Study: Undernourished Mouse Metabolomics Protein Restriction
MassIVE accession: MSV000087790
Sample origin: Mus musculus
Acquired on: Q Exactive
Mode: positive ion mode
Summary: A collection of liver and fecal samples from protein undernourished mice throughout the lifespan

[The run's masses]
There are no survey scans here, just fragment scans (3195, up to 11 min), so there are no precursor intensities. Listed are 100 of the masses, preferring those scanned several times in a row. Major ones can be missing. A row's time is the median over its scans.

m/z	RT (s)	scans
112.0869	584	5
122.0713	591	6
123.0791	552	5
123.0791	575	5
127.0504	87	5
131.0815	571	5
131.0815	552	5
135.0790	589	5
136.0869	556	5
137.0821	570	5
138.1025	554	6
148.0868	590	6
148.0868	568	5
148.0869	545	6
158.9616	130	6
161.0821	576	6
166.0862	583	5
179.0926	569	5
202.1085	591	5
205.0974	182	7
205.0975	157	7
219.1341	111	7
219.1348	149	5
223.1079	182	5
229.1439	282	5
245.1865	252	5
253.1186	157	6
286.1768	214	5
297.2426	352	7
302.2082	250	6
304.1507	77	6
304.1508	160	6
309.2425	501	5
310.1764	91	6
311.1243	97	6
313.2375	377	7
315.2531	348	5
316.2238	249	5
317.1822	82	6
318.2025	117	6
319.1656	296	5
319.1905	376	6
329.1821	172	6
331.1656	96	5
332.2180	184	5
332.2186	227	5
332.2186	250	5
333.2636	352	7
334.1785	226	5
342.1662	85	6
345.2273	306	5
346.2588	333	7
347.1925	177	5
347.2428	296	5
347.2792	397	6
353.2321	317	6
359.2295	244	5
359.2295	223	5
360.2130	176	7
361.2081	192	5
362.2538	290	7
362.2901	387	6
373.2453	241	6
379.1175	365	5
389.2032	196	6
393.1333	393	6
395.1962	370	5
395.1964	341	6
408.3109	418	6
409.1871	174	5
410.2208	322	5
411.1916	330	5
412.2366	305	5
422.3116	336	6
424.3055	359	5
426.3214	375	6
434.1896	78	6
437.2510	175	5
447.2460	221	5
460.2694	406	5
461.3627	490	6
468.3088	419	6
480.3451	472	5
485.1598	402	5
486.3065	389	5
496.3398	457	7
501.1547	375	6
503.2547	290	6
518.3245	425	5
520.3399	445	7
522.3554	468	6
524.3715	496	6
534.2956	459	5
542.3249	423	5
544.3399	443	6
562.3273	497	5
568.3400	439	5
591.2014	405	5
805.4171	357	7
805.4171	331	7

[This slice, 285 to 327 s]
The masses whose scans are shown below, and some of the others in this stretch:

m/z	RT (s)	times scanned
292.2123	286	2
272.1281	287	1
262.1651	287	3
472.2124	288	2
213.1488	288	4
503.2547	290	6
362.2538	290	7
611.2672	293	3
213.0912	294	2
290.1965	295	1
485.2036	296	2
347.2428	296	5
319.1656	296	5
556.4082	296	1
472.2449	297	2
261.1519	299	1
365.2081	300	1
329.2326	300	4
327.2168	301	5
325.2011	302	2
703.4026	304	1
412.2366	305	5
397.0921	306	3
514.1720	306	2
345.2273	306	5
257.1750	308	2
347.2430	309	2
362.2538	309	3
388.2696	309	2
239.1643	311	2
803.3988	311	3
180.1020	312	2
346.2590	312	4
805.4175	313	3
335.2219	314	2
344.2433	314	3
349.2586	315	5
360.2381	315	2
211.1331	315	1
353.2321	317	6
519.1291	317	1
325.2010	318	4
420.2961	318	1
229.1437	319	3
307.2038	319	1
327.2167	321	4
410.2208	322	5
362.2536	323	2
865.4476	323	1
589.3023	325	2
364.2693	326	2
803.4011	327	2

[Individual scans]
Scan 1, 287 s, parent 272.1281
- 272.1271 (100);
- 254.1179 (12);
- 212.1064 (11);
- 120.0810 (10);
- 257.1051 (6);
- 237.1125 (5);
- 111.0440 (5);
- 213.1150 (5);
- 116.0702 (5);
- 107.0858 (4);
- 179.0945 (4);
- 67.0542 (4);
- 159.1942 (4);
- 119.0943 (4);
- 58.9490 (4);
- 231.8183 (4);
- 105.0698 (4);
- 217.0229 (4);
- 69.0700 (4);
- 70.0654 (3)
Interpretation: Ion formula C16H18NO3+; adduct and structure open. Estimated probability 0.96.
Fragment ions: 67.0542 C5H7+; 69.0700 C5H9+; 70.0654 C4H8N+; 105.0698 C8H9+; 107.0858 C8H11+; 111.0440 C6H7O2+; 116.0702 C5H10NO2+; 120.0810 C8H10N+; 179.0945 C10H13NO2+•; 212.1064 C14H14NO+ (loss of C2H4O2); 213.1150 C14H15NO+•; 254.1179 C16H16NO2+ (loss of H2O); 257.1051 C15H15NO3+•; 272.1271 C16H18NO3+ precursor

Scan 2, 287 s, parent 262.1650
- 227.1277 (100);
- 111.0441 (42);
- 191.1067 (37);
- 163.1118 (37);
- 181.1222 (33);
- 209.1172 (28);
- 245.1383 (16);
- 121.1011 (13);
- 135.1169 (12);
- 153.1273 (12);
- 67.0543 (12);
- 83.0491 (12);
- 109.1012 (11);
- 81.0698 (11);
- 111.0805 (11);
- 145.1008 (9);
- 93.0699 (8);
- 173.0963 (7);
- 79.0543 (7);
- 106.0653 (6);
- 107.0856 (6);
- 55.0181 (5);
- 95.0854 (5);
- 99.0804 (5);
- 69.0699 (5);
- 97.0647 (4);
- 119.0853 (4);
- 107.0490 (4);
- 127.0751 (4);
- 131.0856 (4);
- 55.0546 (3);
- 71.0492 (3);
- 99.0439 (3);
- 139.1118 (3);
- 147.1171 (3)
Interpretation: Tentative: 4-Oxododecanedioic acid (C12H20O5, [M+NH4]+), O=C(O)CCCCCCCC(=O)CCC(=O)O, or a close isomer. In shorthand, FA 12:2;O3.
Fragment ions: 71.0492 C4H7O+; 79.0543 C6H7+; 83.0491 C5H7O+; 93.0699 C7H9+; 95.0854 C7H11+; 97.0647 C6H9O+; 99.0439 C5H7O2+; 107.0856 C8H11+; 109.1012 C8H13+; 111.0441 C6H7O2+; 111.0805 C7H11O+; 119.0853 C9H11+; 121.1011 C9H13+; 135.1169 C10H15+; 145.1008 C11H13+; 147.1171 C11H15+; 153.1273 C10H17O+; 163.1118 C11H15O+; 173.0963 C12H13O+; 181.1222 C11H17O2+; 191.1067 C12H15O2+; 209.1172 C12H17O3+ (loss of 2 H2O + NH3); 227.1277 C12H19O4+ (loss of H2O + NH3)

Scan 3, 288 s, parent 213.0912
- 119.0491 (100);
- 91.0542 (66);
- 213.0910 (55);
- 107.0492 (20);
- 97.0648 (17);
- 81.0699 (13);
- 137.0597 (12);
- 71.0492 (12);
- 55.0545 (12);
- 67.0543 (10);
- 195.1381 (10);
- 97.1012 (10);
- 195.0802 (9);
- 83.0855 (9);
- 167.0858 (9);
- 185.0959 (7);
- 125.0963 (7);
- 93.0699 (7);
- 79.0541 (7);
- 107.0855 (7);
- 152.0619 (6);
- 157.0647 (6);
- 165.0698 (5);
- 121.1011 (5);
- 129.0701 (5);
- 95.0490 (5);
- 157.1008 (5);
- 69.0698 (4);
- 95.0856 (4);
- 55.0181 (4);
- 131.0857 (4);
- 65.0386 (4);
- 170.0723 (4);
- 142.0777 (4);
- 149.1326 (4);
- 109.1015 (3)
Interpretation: Ion formula C14H13O2+; adduct and structure open. Estimated probability 1.00.
Fragment ions: 55.0181 C3H3O+; 55.0545 C4H7+; 65.0386 C5H5+; 67.0543 C5H7+; 71.0492 C4H7O+; 79.0541 C6H7+; 81.0699 C6H9+; 91.0542 C7H7+; 93.0699 C7H9+; 95.0490 C6H7O+; 97.0648 C6H9O+; 107.0492 C7H7O+; 119.0491 C8H7O+ (loss of C6H6O); 129.0701 C10H9+ (loss of C4H4O2); 131.0857 C10H11+ (loss of C4H2O2); 137.0597 C8H9O2+ (loss of C6H4); 157.0647 C11H9O+ (loss of C3H4O); 157.1008 C12H13+ (loss of C2O2); 165.0698 C13H9+ (loss of CH4O2); 167.0858 C13H11+ (loss of CH2O2); 185.0959 C13H13O+ (loss of CO); 195.0802 C14H11O+ (loss of H2O); 213.0910 C14H13O2+ precursor

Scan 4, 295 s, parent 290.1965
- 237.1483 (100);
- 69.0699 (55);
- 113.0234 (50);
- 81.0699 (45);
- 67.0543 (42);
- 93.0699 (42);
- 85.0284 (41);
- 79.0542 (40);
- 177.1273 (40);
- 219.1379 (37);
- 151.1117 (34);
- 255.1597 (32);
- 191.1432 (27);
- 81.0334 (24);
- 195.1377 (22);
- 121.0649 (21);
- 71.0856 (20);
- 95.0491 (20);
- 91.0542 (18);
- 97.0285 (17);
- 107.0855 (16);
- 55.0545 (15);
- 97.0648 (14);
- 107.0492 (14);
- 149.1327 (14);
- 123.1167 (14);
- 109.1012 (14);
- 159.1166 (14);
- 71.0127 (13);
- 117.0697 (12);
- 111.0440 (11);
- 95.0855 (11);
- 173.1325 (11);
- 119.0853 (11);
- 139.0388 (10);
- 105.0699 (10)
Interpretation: C14H28NO5+; most likely C14H24O5 as [M+NH4]+. No structure assigned. Estimated probability 0.99.
Fragment ions: 55.0545 C4H7+; 67.0543 C5H7+; 69.0699 C5H9+; 71.0127 C3H3O2+; 71.0856 C5H11+; 79.0542 C6H7+; 81.0334 C5H5O+; 81.0699 C6H9+; 85.0284 C4H5O2+; 91.0542 C7H7+; 93.0699 C7H9+; 95.0491 C6H7O+; 95.0855 C7H11+; 97.0285 C5H5O2+; 97.0648 C6H9O+; 105.0699 C8H9+; 107.0492 C7H7O+; 107.0855 C8H11+; 109.1012 C8H13+; 111.0440 C6H7O2+; 113.0234 C5H5O3+; 117.0697 C9H9+; 119.0853 C9H11+; 121.0649 C8H9O+; 123.1167 C9H15+; 139.0388 C7H7O3+; 149.1327 C11H17+; 151.1117 C10H15O+; 159.1166 C12H15+; 173.1325 C13H17+; 177.1273 C12H17O+; 191.1432 C13H19O+; 195.1377 C12H19O2+; 219.1379 C14H19O2+; 237.1483 C14H21O3+ (loss of 2 H2O + NH3); 255.1597 C14H23O4+ (loss of H2O + NH3)

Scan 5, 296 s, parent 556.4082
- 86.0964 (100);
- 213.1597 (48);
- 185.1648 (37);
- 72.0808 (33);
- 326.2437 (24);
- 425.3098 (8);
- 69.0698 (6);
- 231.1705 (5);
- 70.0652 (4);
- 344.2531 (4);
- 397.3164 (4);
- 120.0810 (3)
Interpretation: C28H54N5O6+; most likely C28H53N5O6 as [M+H]+. No structure assigned. Estimated probability 0.99.
Fragment ions: 69.0698 C5H9+; 70.0652 C4H8N+; 72.0808 C4H10N+; 86.0964 C5H12N+; 185.1648 C10H21N2O+; 213.1597 C11H21N2O2+; 231.1705 C11H23N2O3+; 326.2437 C17H32N3O3+; 344.2531 C17H34N3O4+

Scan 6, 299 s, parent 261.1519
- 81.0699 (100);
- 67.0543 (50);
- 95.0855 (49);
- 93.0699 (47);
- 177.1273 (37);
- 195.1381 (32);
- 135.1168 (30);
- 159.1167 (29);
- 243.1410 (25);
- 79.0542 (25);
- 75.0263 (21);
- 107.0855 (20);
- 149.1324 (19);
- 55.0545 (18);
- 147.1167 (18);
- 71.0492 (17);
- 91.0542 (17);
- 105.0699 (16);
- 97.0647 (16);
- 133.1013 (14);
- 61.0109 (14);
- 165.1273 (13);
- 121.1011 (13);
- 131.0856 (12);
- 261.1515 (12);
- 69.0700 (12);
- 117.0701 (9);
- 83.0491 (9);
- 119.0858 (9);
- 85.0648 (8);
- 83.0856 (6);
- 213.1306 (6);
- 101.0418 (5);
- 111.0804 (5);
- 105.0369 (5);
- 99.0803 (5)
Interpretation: Precursor ion composition C13H25O3S+; no structure assigned.
Fragment ions: 55.0545 C4H7+; 61.0109 C2H5S+; 67.0543 C5H7+; 69.0700 C5H9+; 71.0492 C4H7O+; 75.0263 C3H7S+; 79.0542 C6H7+; 81.0699 C6H9+; 83.0491 C5H7O+; 83.0856 C6H11+; 85.0648 C5H9O+; 91.0542 C7H7+; 93.0699 C7H9+; 95.0855 C7H11+; 97.0647 C6H9O+; 99.0803 C6H11O+; 101.0418 C5H9S+; 105.0369 C4H9OS+; 105.0699 C8H9+; 107.0855 C8H11+; 111.0804 C7H11O+; 117.0701 C9H9+; 119.0858 C9H11+; 121.1011 C9H13+; 131.0856 C10H11+; 133.1013 C10H13+; 135.1168 C10H15+; 147.1167 C11H15+; 149.1324 C11H17+; 159.1167 C12H15+; 165.1273 C11H17O+; 177.1273 C12H17O+; 195.1381 C12H19O2+; 213.1306 C12H21OS+ (loss of CH4O2); 243.1410 C13H23O2S+ (loss of H2O); 261.1515 C13H25O3S+ precursor

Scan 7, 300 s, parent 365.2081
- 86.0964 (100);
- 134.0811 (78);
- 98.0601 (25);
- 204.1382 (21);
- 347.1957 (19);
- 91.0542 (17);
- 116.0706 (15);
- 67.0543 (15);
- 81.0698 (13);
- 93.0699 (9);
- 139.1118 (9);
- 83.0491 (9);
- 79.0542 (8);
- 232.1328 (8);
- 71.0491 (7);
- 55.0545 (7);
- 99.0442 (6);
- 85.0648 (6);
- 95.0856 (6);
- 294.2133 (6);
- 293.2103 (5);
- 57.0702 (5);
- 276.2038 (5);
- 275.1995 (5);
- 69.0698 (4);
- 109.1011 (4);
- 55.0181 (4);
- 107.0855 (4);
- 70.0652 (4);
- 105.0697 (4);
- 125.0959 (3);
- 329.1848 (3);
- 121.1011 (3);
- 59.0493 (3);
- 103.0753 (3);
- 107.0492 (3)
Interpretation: Formula candidates: C19H29N2O5+, score 0.87. Top candidate: [M+H]+ of C19H28N2O5. Under C19H29N2O5+: fragments: 347.1957 C19H27N2O4+, 293.2103 C18H29O3+, 275.1995 C18H27O2+, 232.1328 C14H18NO2+, 204.1382 C13H18NO+, 139.1118 C9H15O+, 134.0811 C5H12NO3+, 116.0706 C5H10NO2+, 109.1011 C8H13+, 99.0442 C5H7O2+, 98.0601 C5H8NO+, 95.0856 C7H11+, 93.0699 C7H9+, 91.0542 C7H7+, 86.0964 C5H12N+, 85.0648 C5H9O+, 83.0491 C5H7O+, 81.0698 C6H9+, 79.0542 C6H7+, 71.0491 C4H7O+, 69.0698 C5H9+, 67.0543 C5H7+, 57.0702 C4H9+, 55.0545 C4H7+, 55.0181 C3H3O+.

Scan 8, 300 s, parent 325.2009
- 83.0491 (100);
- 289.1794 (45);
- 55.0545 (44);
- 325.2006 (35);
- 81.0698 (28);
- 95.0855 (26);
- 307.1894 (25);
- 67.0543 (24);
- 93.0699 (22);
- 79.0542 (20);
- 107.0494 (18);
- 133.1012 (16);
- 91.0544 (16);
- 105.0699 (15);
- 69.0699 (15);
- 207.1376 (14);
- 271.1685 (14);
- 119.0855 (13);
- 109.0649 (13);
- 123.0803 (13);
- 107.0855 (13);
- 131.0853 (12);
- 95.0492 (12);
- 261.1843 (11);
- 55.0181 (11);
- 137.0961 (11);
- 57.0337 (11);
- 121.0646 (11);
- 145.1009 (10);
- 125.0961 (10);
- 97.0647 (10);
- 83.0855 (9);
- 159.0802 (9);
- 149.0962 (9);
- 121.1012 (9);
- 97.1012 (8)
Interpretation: Ion formula C18H29O5+; adduct and structure open. Estimated probability 1.00.
Fragment ions: 55.0181 C3H3O+; 55.0545 C4H7+; 57.0337 C3H5O+; 67.0543 C5H7+; 69.0699 C5H9+; 79.0542 C6H7+; 81.0698 C6H9+; 83.0491 C5H7O+; 83.0855 C6H11+; 91.0544 C7H7+; 93.0699 C7H9+; 95.0492 C6H7O+; 95.0855 C7H11+; 97.0647 C6H9O+; 97.1012 C7H13+; 105.0699 C8H9+; 107.0494 C7H7O+; 107.0855 C8H11+; 109.0649 C7H9O+; 119.0855 C9H11+; 121.0646 C8H9O+; 121.1012 C9H13+; 123.0803 C8H11O+; 125.0961 C8H13O+; 131.0853 C10H11+; 133.1012 C10H13+; 137.0961 C9H13O+; 145.1009 C11H13+; 149.0962 C10H13O+; 159.0802 C11H11O+; 207.1376 C13H19O2+; 261.1843 C17H25O2+ (loss of CH2O2 + H2O); 271.1685 C18H23O2+ (loss of 3 H2O); 289.1794 C18H25O3+ (loss of 2 H2O); 307.1894 C18H27O4+ (loss of H2O); 325.2006 C18H29O5+ precursor

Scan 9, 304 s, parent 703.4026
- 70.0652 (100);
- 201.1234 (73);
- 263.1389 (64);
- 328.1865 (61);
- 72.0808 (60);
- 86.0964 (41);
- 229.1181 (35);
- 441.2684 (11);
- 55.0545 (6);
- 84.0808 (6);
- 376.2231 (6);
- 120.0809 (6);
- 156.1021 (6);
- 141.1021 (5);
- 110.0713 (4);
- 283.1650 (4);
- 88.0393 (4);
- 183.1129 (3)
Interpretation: C35H55N6O9+; most likely C35H54N6O9 as [M+H]+. No structure assigned. Estimated probability 0.99. Likely class: Polypeptides.
Fragment ions: 55.0545 C4H7+; 70.0652 C4H8N+; 72.0808 C4H10N+; 84.0808 C5H10N+; 86.0964 C5H12N+; 120.0809 C8H10N+; 141.1021 C7H13N2O+; 156.1021 C8H14NO2+; 201.1234 C9H17N2O3+; 229.1181 C10H17N2O4+; 263.1389 C14H19N2O3+; 328.1865 C15H26N3O5+; 376.2231 C20H30N3O4+

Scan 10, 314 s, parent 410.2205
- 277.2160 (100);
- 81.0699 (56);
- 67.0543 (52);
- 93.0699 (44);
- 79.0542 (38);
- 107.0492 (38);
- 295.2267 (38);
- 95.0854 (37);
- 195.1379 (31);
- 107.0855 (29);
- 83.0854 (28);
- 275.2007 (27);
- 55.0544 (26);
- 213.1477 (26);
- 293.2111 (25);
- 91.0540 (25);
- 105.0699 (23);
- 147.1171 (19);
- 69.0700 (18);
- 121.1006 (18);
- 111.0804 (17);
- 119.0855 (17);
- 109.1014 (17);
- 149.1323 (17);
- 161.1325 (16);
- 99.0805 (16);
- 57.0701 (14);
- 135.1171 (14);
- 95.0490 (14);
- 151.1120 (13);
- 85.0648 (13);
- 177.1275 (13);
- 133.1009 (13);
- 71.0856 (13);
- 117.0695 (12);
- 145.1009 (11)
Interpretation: C18H36NO7S+; most likely C18H32O7S as [M+NH4]+. No structure assigned. Estimated probability 0.73.
Fragment ions: 55.0544 C4H7+; 57.0701 C4H9+; 67.0543 C5H7+; 69.0700 C5H9+; 71.0856 C5H11+; 79.0542 C6H7+; 81.0699 C6H9+; 83.0854 C6H11+; 85.0648 C5H9O+; 91.0540 C7H7+; 93.0699 C7H9+; 95.0490 C6H7O+; 95.0854 C7H11+; 99.0805 C6H11O+; 105.0699 C8H9+; 107.0492 C7H7O+; 107.0855 C8H11+; 109.1014 C8H13+; 111.0804 C7H11O+; 117.0695 C9H9+; 119.0855 C9H11+; 121.1006 C9H13+; 133.1009 C10H13+; 135.1171 C10H15+; 145.1009 C11H13+; 147.1171 C11H15+; 149.1323 C11H17+; 151.1120 C10H15O+; 161.1325 C12H17+; 177.1275 C12H17O+; 195.1379 C12H19O2+; 213.1477 C12H21O3+

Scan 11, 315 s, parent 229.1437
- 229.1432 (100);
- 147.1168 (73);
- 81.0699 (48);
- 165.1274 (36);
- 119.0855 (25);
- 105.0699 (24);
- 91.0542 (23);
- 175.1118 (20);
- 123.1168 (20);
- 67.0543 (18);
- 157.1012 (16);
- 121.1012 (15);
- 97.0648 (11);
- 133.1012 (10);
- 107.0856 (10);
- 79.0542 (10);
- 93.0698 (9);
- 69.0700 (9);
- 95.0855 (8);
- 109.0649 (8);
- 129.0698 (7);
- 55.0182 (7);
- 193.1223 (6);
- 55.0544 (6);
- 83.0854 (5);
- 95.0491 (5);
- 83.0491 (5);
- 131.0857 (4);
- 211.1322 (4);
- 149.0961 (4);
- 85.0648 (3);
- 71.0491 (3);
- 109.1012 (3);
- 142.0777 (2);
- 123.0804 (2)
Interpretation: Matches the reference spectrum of FA 12:2;O2: C12H20O4, ion [M+H]+. Belongs to fatty acid.
Fragment ions: 55.0182 C3H3O+; 55.0544 C4H7+; 67.0543 C5H7+; 69.0700 C5H9+; 71.0491 C4H7O+; 79.0542 C6H7+; 81.0699 C6H9+; 83.0491 C5H7O+; 83.0854 C6H11+; 85.0648 C5H9O+; 91.0542 C7H7+; 93.0698 C7H9+; 95.0491 C6H7O+; 95.0855 C7H11+; 97.0648 C6H9O+; 105.0699 C8H9+; 107.0856 C8H11+; 109.0649 C7H9O+; 109.1012 C8H13+; 119.0855 C9H11+; 121.1012 C9H13+; 123.0804 C8H11O+; 123.1168 C9H15+; 129.0698 C10H9+; 131.0857 C10H11+; 133.1012 C10H13+; 147.1168 C11H15+; 157.1012 C12H13+; 165.1274 C11H17O+ (loss of CH2O2 + H2O); 175.1118 C12H15O+ (loss of 3 H2O); 193.1223 C12H17O2+ (loss of 2 H2O); 229.1432 C12H21O4+ precursor

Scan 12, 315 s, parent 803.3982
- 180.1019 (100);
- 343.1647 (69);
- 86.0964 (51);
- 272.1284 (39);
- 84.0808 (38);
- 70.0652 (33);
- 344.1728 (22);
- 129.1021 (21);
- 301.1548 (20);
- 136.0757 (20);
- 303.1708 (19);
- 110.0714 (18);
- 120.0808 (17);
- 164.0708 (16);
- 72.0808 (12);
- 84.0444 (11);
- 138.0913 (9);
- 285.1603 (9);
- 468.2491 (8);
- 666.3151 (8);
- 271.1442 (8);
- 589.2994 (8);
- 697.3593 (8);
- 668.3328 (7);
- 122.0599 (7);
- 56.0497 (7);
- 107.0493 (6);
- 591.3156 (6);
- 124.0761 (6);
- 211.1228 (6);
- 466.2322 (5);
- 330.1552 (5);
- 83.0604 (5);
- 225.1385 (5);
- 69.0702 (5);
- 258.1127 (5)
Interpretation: Fragments with one fitting formula: 138.0913 C8H12NO+, 136.0757 C8H10NO+, 129.1021 C6H13N2O+, 124.0761 C7H10NO+, 122.0599 C7H8NO+, 120.0808 C8H10N+, 110.0714 C5H8N3+, 107.0493 C7H7O+, 86.0964 C5H12N+, 84.0808 C5H10N+, 84.0444 C4H6NO+, 83.0604 C4H7N2+, 72.0808 C4H10N+, 70.0652 C4H8N+, 56.0497 C3H6N+.

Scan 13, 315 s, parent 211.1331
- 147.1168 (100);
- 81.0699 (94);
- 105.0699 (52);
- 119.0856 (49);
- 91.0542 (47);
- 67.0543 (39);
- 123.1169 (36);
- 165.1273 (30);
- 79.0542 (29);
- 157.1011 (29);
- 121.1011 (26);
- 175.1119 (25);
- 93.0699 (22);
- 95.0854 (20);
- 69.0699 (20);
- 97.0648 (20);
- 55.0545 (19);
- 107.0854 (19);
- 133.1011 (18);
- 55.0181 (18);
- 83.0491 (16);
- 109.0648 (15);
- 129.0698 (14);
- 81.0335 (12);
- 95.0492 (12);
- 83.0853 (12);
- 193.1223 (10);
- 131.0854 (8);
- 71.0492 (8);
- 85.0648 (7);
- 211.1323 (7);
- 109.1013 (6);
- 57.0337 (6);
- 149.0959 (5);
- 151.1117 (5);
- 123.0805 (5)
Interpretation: Appears at about the same time as scan 11, and the two masses fit one molecule, C12H20O4, as [M+H]+ there and [M+H-H2O]+ here. Tentatively the lipid FA 12:2;O2 (C12H20O4, [M+H-H2O]+). Estimated probability 0.58.
Fragment ions: 55.0181 C3H3O+; 55.0545 C4H7+; 57.0337 C3H5O+; 67.0543 C5H7+; 69.0699 C5H9+; 71.0492 C4H7O+; 79.0542 C6H7+; 81.0335 C5H5O+; 81.0699 C6H9+; 83.0491 C5H7O+; 83.0853 C6H11+; 85.0648 C5H9O+; 91.0542 C7H7+; 93.0699 C7H9+; 95.0492 C6H7O+; 95.0854 C7H11+; 97.0648 C6H9O+; 105.0699 C8H9+; 107.0854 C8H11+; 109.0648 C7H9O+; 109.1013 C8H13+; 119.0856 C9H11+ (loss of C3H8O3); 121.1011 C9H13+ (loss of C3H6O3); 123.0805 C8H11O+ (loss of C4H8O2); 123.1169 C9H15+ (loss of C3H4O3); 129.0698 C10H9+; 131.0854 C10H11+; 133.1011 C10H13+ (loss of C2H6O3); 147.1168 C11H15+ (loss of CH2O2 + H2O); 149.0959 C10H13O+ (loss of C2H6O2); 151.1117 C10H15O+ (loss of C2H4O2); 157.1011 C12H13+ (loss of 3 H2O); 165.1273 C11H17O+ (loss of CH2O2); 175.1119 C12H15O+ (loss of 2 H2O); 193.1223 C12H17O2+ (loss of H2O); 211.1323 C12H19O3+ precursor

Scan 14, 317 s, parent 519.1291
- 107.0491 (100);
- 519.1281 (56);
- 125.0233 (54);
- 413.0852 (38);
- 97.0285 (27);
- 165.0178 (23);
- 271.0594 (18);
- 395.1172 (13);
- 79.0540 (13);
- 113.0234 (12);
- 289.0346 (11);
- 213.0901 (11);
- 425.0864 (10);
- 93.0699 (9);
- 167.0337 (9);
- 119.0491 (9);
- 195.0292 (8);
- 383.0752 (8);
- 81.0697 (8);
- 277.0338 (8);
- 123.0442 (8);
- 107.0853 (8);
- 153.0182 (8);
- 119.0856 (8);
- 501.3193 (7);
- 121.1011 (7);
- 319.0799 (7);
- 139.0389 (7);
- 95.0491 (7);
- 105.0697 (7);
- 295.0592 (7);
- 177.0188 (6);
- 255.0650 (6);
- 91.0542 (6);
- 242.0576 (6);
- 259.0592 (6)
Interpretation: Formula candidates: C28H23O10+, score 0.81. Under C28H23O10+: peaks explained: 425.0864 C22H17O9+, 413.0852 C21H17O9+, 383.0752 C20H15O8+, 319.0799 C16H15O7+, 295.0592 C17H11O5+, 289.0346 C14H9O7+, 277.0338 C13H9O7+, 271.0594 C15H11O5+, 259.0592 C14H11O5+, 255.0650 C15H11O4+, 213.0901 C14H13O2+, 195.0292 C9H7O5+, 177.0188 C9H5O4+, 167.0337 C8H7O4+, 165.0178 C8H5O4+, 153.0182 C7H5O4+, 139.0389 C7H7O3+, 125.0233 C6H5O3+, 123.0442 C7H7O2+, 121.1011 C9H13+, 119.0856 C9H11+, 119.0491 C8H7O+, 113.0234 C5H5O3+, 107.0853 C8H11+, 107.0491 C7H7O+, 105.0697 C8H9+, 97.0285 C5H5O2+, 95.0491 C6H7O+, 93.0699 C7H9+, 91.0542 C7H7+, 81.0697 C6H9+, 79.0540 C6H7+.

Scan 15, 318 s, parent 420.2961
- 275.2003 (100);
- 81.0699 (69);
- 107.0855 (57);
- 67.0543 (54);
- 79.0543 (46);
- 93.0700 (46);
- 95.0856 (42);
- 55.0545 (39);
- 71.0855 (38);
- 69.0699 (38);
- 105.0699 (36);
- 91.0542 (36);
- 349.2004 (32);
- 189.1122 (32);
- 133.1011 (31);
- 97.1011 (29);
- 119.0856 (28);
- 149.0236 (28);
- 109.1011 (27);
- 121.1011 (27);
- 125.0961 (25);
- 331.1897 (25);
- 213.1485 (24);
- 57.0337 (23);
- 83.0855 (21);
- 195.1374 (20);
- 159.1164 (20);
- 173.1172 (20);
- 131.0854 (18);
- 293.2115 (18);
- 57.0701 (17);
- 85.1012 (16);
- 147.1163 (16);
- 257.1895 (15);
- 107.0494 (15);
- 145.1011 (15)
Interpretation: Formula candidates: C21H42NO7+, score 0.78. Top candidate: [M+NH4]+ of C21H38O7. Under C21H42NO7+: fragment formulas: 293.2115 C18H29O3+, 275.2003 C18H27O2+, 257.1895 C18H25O+, 213.1485 C12H21O3+, 195.1374 C12H19O2+, 189.1122 C9H17O4+, 173.1172 C9H17O3+, 159.1164 C12H15+, 149.0236 C8H5O3+, 147.1163 C11H15+, 145.1011 C11H13+, 133.1011 C10H13+, 131.0854 C10H11+, 125.0961 C8H13O+, 121.1011 C9H13+, 119.0856 C9H11+, 109.1011 C8H13+, 107.0855 C8H11+, 107.0494 C7H7O+, 105.0699 C8H9+, 97.1011 C7H13+, 95.0856 C7H11+, 93.0700 C7H9+, 91.0542 C7H7+, 85.1012 C6H13+, 83.0855 C6H11+, 81.0699 C6H9+, 79.0543 C6H7+, 71.0855 C5H11+, 69.0699 C5H9+, 67.0543 C5H7+, 57.0701 C4H9+, 57.0337 C3H5O+, 55.0545 C4H7+.

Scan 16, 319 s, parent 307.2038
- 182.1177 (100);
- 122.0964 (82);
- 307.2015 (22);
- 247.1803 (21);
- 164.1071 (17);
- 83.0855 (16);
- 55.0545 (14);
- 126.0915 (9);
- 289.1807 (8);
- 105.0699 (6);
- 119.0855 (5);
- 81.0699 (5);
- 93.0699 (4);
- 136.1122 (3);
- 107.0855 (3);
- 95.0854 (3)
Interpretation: Fragments with one fitting formula: 119.0855 C9H11+, 105.0699 C8H9+, 83.0855 C6H11+, 81.0699 C6H9+, 55.0545 C4H7+.

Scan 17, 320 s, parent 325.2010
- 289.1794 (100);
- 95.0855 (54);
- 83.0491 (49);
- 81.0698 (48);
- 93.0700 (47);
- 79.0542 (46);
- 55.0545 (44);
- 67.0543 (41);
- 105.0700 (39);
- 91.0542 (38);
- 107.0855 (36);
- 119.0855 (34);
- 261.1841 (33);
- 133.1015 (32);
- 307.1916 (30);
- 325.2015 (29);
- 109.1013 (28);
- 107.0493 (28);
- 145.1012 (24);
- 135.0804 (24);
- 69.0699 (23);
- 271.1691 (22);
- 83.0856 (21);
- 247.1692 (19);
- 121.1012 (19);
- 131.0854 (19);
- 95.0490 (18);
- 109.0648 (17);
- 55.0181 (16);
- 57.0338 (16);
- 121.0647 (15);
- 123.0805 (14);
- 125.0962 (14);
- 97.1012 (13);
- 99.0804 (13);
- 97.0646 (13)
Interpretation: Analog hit: FA 18:2;O3 | [M+H-H2O]+ | delta +13.9793 | +O -H2. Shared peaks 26, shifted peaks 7. That gives C18H29O5+. Suggests CH2 oxidized to a carbonyl. Treat the relationship as a lead only.
Fragment ions: 55.0545 C4H7+; 67.0543 C5H7+; 69.0699 C5H9+; 79.0542 C6H7+; 81.0698 C6H9+; 83.0491 C5H7O+; 83.0856 C6H11+; 91.0542 C7H7+; 93.0700 C7H9+; 95.0490 C6H7O+; 95.0855 C7H11+; 97.0646 C6H9O+; 97.1012 C7H13+; 105.0700 C8H9+; 107.0493 C7H7O+; 107.0855 C8H11+; 109.0648 C7H9O+; 109.1013 C8H13+; 119.0855 C9H11+; 121.0647 C8H9O+; 121.1012 C9H13+; 123.0805 C8H11O+; 125.0962 C8H13O+; 131.0854 C10H11+; 133.1015 C10H13+; 135.0804 C9H11O+; 145.1012 C11H13+; 271.1691 C18H23O2+ (loss of 3 H2O); 289.1794 C18H25O3+ (loss of 2 H2O); 325.2015 C18H29O5+ precursor

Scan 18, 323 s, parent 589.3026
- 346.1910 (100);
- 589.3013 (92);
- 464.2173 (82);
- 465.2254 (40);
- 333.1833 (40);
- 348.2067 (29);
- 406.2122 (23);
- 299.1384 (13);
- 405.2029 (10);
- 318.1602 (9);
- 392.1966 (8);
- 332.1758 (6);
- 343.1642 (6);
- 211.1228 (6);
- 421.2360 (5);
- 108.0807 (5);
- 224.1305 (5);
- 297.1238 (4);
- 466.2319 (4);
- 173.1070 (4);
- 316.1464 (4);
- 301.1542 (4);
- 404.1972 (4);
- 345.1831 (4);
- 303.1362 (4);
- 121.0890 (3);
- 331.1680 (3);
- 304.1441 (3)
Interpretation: C33H41N4O6+; most likely C33H40N4O6 as [M+H]+. No structure assigned. Estimated probability 0.85.
Fragment ions: 108.0807 C7H10N+; 173.1070 C11H13N2+; 211.1228 C14H15N2+; 297.1238 C17H17N2O3+; 299.1384 C17H19N2O3+; 301.1542 C17H21N2O3+; 318.1602 C20H20N3O+; 332.1758 C21H22N3O+; 333.1833 C21H23N3O+•; 343.1642 C19H23N2O4+; 346.1910 C22H24N3O+; 348.2067 C22H26N3O+; 392.1966 C23H26N3O3+; 404.1972 C24H26N3O3+; 405.2029 C21H29N2O6+; 406.2122 C24H28N3O3+; 464.2173 C26H30N3O5+; 466.2319 C26H32N3O5+; 589.3013 C33H41N4O6+ precursor
Chance of each structure for C33H40N4O6 [M+H]+: CC=C1C(=CC2=NC(=Cc3[nH]c(CC4NC(=O)C(CC)=C4C)c(C)c3CCC(=O)O)C(CCC(=O)O)=C2C)NC(=O)C1C (in silico), p=10%; none of these, p=90%

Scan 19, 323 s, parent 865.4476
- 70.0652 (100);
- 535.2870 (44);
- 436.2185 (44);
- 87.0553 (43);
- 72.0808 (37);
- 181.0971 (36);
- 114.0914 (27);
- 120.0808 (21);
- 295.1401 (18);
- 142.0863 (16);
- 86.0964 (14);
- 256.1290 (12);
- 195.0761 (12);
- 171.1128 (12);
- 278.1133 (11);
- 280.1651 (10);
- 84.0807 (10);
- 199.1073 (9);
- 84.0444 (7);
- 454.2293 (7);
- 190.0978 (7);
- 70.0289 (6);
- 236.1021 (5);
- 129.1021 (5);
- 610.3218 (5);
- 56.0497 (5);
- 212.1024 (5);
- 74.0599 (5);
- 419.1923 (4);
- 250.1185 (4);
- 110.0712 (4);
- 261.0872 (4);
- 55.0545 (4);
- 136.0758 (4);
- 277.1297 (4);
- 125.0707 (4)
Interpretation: Fragments with one fitting formula: 171.1128 C8H15N2O2+, 142.0863 C7H12NO2+, 129.1021 C6H13N2O+, 120.0808 C8H10N+, 114.0914 C6H12NO+, 87.0553 C3H7N2O+, 86.0964 C5H12N+, 84.0807 C5H10N+, 84.0444 C4H6NO+, 72.0808 C4H10N+, 70.0652 C4H8N+, 70.0289 C3H4NO+, 56.0497 C3H6N+.

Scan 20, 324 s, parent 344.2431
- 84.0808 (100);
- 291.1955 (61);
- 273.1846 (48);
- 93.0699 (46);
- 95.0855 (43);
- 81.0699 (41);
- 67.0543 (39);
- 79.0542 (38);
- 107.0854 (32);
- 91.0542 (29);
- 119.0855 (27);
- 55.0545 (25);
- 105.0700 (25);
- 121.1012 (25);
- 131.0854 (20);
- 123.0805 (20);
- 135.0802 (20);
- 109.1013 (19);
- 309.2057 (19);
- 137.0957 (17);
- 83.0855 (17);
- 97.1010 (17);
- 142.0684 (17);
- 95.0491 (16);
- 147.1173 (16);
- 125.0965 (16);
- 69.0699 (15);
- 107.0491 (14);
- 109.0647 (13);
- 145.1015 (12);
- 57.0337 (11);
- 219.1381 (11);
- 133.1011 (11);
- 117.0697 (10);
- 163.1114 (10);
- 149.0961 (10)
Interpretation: Ion formula C18H34NO5+; adduct and structure open. Estimated probability 1.00.
Fragment ions: 55.0545 C4H7+; 57.0337 C3H5O+; 67.0543 C5H7+; 69.0699 C5H9+; 79.0542 C6H7+; 81.0699 C6H9+; 83.0855 C6H11+; 91.0542 C7H7+; 93.0699 C7H9+; 95.0491 C6H7O+; 95.0855 C7H11+; 97.1010 C7H13+; 105.0700 C8H9+; 107.0491 C7H7O+; 107.0854 C8H11+; 109.0647 C7H9O+; 109.1013 C8H13+; 117.0697 C9H9+; 119.0855 C9H11+; 121.1012 C9H13+; 123.0805 C8H11O+; 125.0965 C8H13O+; 131.0854 C10H11+; 133.1011 C10H13+; 135.0802 C9H11O+; 137.0957 C9H13O+; 145.1015 C11H13+; 147.1173 C11H15+; 149.0961 C10H13O+; 163.1114 C11H15O+; 273.1846 C18H25O2+; 291.1955 C18H27O3+ (loss of 2 H2O + NH3); 309.2057 C18H29O4+ (loss of H2O + NH3)

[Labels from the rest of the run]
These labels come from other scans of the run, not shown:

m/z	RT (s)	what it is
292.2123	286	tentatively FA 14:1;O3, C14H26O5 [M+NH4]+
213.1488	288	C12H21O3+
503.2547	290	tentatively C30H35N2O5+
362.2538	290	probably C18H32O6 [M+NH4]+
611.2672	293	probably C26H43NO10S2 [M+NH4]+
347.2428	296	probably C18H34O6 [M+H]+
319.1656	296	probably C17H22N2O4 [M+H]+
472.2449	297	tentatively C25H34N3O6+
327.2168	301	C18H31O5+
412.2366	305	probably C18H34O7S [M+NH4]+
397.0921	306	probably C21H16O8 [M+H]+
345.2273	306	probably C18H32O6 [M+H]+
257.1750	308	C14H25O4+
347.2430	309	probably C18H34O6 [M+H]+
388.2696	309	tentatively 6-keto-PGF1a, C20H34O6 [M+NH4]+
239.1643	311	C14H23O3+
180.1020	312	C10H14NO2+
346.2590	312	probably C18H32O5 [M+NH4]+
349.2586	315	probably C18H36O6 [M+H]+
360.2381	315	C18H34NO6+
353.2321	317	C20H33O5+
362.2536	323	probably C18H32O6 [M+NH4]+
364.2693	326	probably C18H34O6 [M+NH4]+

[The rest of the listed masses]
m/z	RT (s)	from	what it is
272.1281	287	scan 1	C16H18NO3+
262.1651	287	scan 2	tentatively 4-Oxododecanedioic acid or an isomer, C12H20O5 [M+NH4]+
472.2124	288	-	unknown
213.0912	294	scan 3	C14H13O2+
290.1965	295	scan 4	probably C14H24O5 [M+NH4]+
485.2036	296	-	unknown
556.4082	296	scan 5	probably C28H53N5O6 [M+H]+
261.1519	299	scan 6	C13H25O3S+
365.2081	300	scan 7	unknown
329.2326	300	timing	probably [M+H-H2O]+ of the molecule that gives 347.2428 (C18H34O6)
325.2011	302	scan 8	C18H29O5+
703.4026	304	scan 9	probably C35H54N6O9 [M+H]+
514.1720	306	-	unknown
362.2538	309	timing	probably [M+NH4]+ of the molecule that gives 345.2273 (C18H32O6)
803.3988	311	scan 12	unknown
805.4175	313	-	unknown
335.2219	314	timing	probably [M+H-2H2O]+ of the molecule that gives 388.2696 (tentatively 6-keto-PGF1a)
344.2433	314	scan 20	C18H34NO5+
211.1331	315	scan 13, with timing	probably [M+H-H2O]+ of the molecule that gives 229.1437 (putatively FA 12:2;O2)
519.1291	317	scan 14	unknown
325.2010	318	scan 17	C18H29O5+
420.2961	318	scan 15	unknown
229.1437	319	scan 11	putatively FA 12:2;O2, C12H20O4 [M+H]+
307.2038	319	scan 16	unknown
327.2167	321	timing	probably [M+H-H2O]+ of the molecule that gives 362.2536 (C18H32O6)
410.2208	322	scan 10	probably C18H32O7S [M+NH4]+
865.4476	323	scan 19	unknown
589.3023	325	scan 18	probably C33H40N4O6 [M+H]+
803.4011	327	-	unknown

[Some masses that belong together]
- At 296 s, 2 masses probably come from one molecule, C18H34O6: 347.2428 [M+H]+ and 329.2326 [M+H-H2O]+.
- At 306 s, 2 masses probably come from one molecule, C18H32O6: 345.2273 [M+H]+ and 362.2538 [M+NH4]+.
- At 309 s, 2 masses probably come from one molecule, tentatively 6-keto-PGF1a (C20H34O6): 388.2696 [M+NH4]+ and 335.2219 [M+H-2H2O]+.
- At 319 s, 2 masses probably come from one molecule, putatively FA 12:2;O2 (C12H20O4): 229.1437 [M+H]+ and 211.1331 [M+H-H2O]+.
- At 323 s, 2 masses probably come from one molecule, C18H32O6: 362.2536 [M+NH4]+ and 327.2167 [M+H-H2O]+.